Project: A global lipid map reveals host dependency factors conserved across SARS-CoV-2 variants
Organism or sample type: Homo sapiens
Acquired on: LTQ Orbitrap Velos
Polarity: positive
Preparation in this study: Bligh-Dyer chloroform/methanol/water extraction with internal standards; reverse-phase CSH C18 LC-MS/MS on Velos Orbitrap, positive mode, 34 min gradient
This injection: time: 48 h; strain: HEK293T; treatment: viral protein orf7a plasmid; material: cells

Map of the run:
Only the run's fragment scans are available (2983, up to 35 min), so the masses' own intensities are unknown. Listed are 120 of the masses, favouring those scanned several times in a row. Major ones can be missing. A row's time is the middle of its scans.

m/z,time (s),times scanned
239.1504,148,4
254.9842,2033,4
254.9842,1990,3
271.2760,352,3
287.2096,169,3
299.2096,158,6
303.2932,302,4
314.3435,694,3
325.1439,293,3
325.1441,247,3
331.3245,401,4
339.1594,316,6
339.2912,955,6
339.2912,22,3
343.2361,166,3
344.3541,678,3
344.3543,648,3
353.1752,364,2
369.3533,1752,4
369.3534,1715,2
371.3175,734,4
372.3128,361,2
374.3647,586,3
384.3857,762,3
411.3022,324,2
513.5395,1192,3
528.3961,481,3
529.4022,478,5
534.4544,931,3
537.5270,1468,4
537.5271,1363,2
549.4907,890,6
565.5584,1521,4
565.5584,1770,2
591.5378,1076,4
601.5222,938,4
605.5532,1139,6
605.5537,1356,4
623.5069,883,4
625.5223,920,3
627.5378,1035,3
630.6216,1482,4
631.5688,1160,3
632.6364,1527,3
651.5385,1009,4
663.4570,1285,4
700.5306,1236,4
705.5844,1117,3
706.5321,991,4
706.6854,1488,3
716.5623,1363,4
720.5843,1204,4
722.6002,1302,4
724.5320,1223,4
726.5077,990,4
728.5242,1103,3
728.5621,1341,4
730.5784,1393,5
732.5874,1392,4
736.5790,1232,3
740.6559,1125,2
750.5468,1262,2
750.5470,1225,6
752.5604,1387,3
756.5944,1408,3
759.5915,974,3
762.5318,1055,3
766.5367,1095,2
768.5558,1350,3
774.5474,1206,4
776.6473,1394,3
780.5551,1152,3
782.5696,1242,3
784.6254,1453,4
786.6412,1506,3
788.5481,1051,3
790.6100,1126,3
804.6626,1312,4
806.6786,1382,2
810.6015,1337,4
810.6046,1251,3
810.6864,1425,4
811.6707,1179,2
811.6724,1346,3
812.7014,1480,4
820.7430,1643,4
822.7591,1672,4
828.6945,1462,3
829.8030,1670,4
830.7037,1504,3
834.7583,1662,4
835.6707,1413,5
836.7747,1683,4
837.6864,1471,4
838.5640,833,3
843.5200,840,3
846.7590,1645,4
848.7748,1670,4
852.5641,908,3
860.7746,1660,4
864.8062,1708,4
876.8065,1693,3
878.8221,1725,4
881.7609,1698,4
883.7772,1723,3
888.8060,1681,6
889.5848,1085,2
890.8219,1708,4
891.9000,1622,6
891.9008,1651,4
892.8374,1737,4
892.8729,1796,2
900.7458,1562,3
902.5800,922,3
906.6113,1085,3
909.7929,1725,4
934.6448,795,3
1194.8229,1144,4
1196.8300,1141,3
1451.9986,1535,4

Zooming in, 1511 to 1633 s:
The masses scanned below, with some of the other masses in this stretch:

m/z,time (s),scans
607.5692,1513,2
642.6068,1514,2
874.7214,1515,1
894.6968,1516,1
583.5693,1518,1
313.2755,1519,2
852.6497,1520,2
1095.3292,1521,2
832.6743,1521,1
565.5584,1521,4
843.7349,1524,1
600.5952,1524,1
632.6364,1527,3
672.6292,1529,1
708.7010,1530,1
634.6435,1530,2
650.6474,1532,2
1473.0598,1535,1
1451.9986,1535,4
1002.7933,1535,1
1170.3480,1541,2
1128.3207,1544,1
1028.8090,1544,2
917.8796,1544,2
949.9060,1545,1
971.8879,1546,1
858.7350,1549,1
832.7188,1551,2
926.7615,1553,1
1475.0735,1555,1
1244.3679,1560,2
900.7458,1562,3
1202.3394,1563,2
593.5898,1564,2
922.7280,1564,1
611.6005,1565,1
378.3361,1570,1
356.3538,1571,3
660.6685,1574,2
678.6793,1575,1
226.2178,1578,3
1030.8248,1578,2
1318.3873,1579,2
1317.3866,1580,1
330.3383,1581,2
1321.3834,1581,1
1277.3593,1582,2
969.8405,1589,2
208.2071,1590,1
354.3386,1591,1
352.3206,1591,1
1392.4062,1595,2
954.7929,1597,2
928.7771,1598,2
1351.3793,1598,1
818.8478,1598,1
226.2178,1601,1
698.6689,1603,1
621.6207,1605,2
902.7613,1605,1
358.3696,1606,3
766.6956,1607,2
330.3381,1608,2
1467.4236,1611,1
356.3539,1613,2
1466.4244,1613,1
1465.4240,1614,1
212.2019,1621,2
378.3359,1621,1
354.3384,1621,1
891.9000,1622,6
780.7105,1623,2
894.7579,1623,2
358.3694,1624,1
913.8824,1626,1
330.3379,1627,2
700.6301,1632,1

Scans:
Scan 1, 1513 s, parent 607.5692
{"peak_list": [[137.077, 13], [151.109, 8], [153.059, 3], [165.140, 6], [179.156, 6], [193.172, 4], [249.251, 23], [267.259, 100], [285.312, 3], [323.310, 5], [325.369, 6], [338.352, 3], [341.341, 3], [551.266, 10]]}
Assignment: The ion is C39H75O4+. A better scan would help confirm this. Much of the strong signal is not assigned to this ion.

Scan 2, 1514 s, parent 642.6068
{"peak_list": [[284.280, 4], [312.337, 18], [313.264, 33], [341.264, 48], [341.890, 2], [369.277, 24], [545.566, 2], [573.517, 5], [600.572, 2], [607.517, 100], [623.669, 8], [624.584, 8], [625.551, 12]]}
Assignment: Best ion formula, uncertain: C39H80NO5+. Much of the strong signal is not assigned to this ion.

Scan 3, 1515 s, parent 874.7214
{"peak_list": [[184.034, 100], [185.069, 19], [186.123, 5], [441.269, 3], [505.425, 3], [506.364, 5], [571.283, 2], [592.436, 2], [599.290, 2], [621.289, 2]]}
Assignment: Best ion formula, uncertain: C50H99NO8P+. The selected precursor is its M+2 isotope peak.

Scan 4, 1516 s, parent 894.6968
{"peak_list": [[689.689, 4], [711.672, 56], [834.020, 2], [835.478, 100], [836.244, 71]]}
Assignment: Best ion formula, uncertain: C50H98NNaO8P+. Another ion of the same compound would help confirm this. Much of the strong signal is not assigned to this ion.

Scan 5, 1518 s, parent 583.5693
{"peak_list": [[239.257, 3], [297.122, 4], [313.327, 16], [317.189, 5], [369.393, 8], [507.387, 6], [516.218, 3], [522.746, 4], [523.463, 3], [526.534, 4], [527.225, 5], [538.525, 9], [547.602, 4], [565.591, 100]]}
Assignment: The ion is C37H75O4+. A better scan would help confirm this. Much of the strong signal is not assigned to this ion.

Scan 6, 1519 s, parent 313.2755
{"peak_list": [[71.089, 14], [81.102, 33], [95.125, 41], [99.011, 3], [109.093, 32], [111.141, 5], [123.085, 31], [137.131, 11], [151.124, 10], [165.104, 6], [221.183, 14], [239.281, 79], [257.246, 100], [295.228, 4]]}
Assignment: Best ion formula, uncertain: C19H37O3+. A better scan would help confirm this. Much of the strong signal is not assigned to this ion.

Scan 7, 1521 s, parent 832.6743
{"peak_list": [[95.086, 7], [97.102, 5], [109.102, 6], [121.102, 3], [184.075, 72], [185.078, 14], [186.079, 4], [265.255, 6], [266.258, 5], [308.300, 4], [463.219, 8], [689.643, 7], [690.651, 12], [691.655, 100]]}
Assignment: Best ion formula, uncertain: C47H93NO8P+. The selected precursor is its M+2 isotope peak.

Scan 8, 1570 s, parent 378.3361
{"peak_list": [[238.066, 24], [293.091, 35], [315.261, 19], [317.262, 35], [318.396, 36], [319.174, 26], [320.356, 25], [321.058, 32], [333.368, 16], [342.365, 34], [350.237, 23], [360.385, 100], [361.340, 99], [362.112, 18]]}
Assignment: Best ion formula, uncertain: C22H45NNaO2+. Another ion of the same compound would help confirm this. Much of the strong signal is not assigned to this ion.

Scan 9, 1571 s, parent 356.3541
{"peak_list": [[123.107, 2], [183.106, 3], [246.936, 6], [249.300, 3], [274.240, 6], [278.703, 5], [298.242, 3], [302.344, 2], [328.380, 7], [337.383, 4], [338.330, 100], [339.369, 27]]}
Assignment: The ion is C22H46NO2+. Much of the strong signal is not assigned to this ion.

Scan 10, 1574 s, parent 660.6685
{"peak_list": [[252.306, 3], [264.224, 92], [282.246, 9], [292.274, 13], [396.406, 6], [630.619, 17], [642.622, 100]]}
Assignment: Best ion formula, uncertain: C44H86NO2+. A better scan would help confirm this. Much of the strong signal is not assigned to this ion.

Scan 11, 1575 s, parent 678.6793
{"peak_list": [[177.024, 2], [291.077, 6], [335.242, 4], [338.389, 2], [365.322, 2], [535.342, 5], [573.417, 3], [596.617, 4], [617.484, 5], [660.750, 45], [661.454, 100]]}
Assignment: Best ion formula, uncertain: C44H88NO3+. Much of the strong signal is not assigned to this ion.

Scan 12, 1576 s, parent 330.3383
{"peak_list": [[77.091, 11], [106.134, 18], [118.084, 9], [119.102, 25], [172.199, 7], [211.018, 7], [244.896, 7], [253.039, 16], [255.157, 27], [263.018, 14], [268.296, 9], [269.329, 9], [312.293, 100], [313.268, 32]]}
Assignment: Best ion formula, uncertain: C20H44NO2+. Much of the strong signal is not assigned to this ion.

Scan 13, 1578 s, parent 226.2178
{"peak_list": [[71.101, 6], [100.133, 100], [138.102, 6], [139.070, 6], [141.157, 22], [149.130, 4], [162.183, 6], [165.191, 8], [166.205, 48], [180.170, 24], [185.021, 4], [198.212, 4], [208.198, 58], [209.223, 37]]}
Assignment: Best ion formula, uncertain: C14H28NO+. A better scan would help confirm this. Much of the strong signal is not assigned to this ion.

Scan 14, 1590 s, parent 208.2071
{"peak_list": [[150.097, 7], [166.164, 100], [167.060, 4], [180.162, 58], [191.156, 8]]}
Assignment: Best ion formula, uncertain: C14H26N+. Much of the strong signal is not assigned to this ion.

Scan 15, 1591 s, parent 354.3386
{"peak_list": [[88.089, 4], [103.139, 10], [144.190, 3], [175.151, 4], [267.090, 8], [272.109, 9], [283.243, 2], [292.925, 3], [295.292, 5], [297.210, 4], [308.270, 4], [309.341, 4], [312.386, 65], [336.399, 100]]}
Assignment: Best ion formula, uncertain: C22H44NO2+. Much of the strong signal is not assigned to this ion.

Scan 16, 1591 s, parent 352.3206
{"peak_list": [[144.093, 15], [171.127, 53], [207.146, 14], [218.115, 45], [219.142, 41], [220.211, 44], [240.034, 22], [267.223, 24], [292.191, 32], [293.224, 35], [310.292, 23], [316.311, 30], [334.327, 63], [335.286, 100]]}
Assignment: Best ion formula, uncertain: C20H43NNaO2+. Another ion of the same compound would help confirm this. Much of the strong signal is not assigned to this ion.

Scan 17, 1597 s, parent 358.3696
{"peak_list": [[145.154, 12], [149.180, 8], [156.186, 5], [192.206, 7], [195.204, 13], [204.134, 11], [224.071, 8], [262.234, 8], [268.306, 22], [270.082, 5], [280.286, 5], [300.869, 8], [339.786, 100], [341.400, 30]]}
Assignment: Best ion formula, uncertain: C22H48NO2+.

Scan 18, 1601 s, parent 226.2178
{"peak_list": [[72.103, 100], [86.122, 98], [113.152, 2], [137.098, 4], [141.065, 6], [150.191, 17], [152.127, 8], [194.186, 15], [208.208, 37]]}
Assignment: Best ion formula, uncertain: C14H28NO+. A better scan would help confirm this. Much of the strong signal is not assigned to this ion.

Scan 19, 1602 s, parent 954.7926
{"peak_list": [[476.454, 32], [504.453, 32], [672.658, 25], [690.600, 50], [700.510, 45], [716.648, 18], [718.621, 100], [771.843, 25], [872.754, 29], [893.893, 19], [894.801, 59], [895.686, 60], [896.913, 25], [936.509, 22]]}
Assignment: Best ion formula, uncertain: C56H109NO8P+. Another ion of the same compound would help confirm this.

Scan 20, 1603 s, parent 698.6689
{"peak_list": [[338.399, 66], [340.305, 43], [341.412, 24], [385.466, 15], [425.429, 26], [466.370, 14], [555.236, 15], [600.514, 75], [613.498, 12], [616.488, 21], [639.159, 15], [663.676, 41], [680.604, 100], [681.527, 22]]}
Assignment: Best ion formula, uncertain: C43H88NO5+. Much of the strong signal is not assigned to this ion.

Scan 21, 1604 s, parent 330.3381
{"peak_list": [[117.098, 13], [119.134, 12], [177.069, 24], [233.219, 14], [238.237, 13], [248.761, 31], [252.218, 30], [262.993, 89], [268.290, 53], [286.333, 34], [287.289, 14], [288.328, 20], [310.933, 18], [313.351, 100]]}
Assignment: Best ion formula, uncertain: C20H44NO2+. Much of the strong signal is not assigned to this ion.

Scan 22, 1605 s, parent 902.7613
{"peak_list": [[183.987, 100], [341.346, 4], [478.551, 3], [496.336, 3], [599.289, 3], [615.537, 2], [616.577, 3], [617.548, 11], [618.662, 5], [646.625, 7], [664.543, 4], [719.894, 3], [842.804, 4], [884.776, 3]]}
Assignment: Best ion formula, uncertain: C52H105NO8P+. A better scan would help confirm this.

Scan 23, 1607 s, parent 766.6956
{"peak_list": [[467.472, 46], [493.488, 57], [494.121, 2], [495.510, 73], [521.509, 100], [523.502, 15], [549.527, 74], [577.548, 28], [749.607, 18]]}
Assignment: The ion is C47H92NO6+. A better scan would help confirm this.

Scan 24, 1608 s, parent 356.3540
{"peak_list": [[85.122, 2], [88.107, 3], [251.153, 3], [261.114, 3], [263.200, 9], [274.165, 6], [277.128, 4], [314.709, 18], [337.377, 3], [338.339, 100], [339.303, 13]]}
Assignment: Best ion formula, uncertain: C22H46NO2+.

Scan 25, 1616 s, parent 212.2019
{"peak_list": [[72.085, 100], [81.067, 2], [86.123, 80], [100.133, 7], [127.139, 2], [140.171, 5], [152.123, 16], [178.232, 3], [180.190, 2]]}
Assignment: Best ion formula, uncertain: C13H26NO+. A better scan would help confirm this. Much of the strong signal is not assigned to this ion.

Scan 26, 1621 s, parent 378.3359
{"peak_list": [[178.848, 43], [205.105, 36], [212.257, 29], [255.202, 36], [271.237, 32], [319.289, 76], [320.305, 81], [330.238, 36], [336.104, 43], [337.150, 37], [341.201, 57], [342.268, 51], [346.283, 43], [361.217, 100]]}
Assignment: The ion is C22H45NNaO2+. Another ion of the same compound would help confirm this. Much of the strong signal is not assigned to this ion.

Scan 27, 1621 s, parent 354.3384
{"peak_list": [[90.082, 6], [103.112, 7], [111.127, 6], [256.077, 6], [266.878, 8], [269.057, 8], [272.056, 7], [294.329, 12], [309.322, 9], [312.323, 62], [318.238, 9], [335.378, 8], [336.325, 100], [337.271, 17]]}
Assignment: Best ion formula, uncertain: C22H44NO2+.

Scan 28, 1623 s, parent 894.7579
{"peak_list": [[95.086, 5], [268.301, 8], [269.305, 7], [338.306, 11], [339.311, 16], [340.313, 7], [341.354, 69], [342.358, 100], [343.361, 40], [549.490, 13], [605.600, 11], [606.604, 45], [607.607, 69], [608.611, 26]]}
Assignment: The ion is C57H100NO6+.

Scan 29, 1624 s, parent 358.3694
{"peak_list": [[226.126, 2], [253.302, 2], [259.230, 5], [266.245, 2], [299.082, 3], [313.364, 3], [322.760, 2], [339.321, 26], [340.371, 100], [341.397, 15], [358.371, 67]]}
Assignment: The ion is C22H48NO2+. A better scan would help confirm this.

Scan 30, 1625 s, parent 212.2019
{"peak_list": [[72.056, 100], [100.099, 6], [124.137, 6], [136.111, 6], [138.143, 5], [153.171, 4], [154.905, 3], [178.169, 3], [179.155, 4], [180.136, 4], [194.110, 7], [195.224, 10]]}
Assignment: Best ion formula, uncertain: C13H26NO+.

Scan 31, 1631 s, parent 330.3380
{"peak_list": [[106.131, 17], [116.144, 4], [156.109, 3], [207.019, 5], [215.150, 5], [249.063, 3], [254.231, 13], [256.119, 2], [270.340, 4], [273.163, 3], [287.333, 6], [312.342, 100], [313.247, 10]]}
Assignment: Best ion formula, uncertain: C20H44NO2+. Much of the strong signal is not assigned to this ion.

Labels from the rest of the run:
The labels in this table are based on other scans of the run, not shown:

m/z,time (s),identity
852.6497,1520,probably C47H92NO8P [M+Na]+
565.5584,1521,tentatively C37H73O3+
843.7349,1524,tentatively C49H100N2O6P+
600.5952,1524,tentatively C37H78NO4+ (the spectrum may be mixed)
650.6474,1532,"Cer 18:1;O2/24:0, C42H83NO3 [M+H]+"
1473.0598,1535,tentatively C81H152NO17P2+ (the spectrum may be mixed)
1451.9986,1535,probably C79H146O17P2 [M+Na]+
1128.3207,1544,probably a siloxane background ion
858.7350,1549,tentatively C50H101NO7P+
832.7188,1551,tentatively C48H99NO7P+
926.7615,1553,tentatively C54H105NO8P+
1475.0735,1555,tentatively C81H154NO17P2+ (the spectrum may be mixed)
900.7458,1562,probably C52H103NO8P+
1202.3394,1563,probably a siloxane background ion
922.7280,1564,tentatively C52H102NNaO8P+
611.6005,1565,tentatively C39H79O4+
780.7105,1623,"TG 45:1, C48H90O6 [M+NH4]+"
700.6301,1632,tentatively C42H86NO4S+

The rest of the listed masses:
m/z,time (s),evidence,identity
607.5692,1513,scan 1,probably C39H75O4+ (the spectrum may be mixed)
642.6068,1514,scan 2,tentatively C39H80NO5+ (the spectrum may be mixed)
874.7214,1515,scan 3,perhaps an isotope peak of C50H99NO8P+
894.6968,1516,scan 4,tentatively C50H98NNaO8P+ (the spectrum may be mixed)
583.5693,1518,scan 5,probably C37H75O4+ (the spectrum may be mixed)
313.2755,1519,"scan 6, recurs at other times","tentatively C19H37O3+ (the spectrum may be mixed) (perhaps background, or a peak's tail)"
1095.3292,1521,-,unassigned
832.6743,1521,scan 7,perhaps an isotope peak of C47H93NO8P+
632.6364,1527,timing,probably [M+H-H2O]+ of the molecule that gives 650.6474 (Cer 18:1;O2/24:0)
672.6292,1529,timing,probably [M+Na]+ of the molecule that gives 650.6474 (Cer 18:1;O2/24:0)
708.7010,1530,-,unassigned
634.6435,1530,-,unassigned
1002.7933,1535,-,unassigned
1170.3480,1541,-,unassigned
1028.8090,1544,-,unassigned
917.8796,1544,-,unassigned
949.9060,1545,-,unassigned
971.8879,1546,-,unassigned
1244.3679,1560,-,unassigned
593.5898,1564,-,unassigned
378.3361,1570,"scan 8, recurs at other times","tentatively C22H45NNaO2+ (the spectrum may be mixed) (perhaps background, or a peak's tail)"
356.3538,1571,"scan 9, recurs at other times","probably C22H46NO2+ (the spectrum may be mixed) (perhaps background, or a peak's tail)"
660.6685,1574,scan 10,tentatively C44H86NO2+ (the spectrum may be mixed)
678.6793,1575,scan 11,tentatively C44H88NO3+ (the spectrum may be mixed)
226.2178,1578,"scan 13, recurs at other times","tentatively C14H28NO+ (the spectrum may be mixed) (perhaps background, or a peak's tail)"
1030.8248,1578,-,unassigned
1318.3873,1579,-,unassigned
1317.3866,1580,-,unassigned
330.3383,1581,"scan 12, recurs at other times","tentatively C20H44NO2+ (the spectrum may be mixed) (perhaps background, or a peak's tail)"
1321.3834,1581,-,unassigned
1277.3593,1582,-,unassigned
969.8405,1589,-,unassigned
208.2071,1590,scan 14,tentatively C14H26N+ (the spectrum may be mixed)
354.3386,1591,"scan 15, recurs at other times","tentatively C22H44NO2+ (the spectrum may be mixed) (perhaps background, or a peak's tail)"
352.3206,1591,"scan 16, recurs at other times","tentatively C20H43NNaO2+ (the spectrum may be mixed) (perhaps background, or a peak's tail)"
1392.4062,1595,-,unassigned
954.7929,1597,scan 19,tentatively C56H109NO8P+
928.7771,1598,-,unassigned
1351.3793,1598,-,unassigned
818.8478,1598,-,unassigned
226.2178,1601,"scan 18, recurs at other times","tentatively C14H28NO+ (the spectrum may be mixed) (perhaps background, or a peak's tail)"
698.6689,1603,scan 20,tentatively C43H88NO5+ (the spectrum may be mixed)
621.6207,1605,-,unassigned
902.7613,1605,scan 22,tentatively C52H105NO8P+
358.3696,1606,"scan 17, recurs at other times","tentatively C22H48NO2+ (perhaps background, or a peak's tail)"
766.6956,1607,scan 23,probably C47H92NO6+
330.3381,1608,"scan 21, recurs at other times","tentatively C20H44NO2+ (the spectrum may be mixed) (perhaps background, or a peak's tail)"
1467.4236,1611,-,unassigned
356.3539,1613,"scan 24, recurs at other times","tentatively C22H46NO2+ (perhaps background, or a peak's tail)"
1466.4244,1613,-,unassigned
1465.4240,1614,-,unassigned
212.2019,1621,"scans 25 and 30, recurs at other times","tentatively C13H26NO+ (the spectrum may be mixed) (perhaps background, or a peak's tail)"
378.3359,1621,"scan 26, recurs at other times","probably C22H45NNaO2+ (the spectrum may be mixed) (perhaps background, or a peak's tail)"
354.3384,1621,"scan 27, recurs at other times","tentatively C22H44NO2+ (perhaps background, or a peak's tail)"
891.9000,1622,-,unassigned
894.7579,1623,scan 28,probably C57H100NO6+
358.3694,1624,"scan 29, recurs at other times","probably C22H48NO2+ (perhaps background, or a peak's tail)"
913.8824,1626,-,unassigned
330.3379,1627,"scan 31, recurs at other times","tentatively C20H44NO2+ (the spectrum may be mixed) (perhaps background, or a peak's tail)"

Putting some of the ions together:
- At 1532 s, 3 masses probably come from one molecule, Cer 18:1;O2/24:0 (C42H83NO3): 650.6474 [M+H]+, 672.6292 [M+Na]+ and 632.6364 [M+H-H2O]+.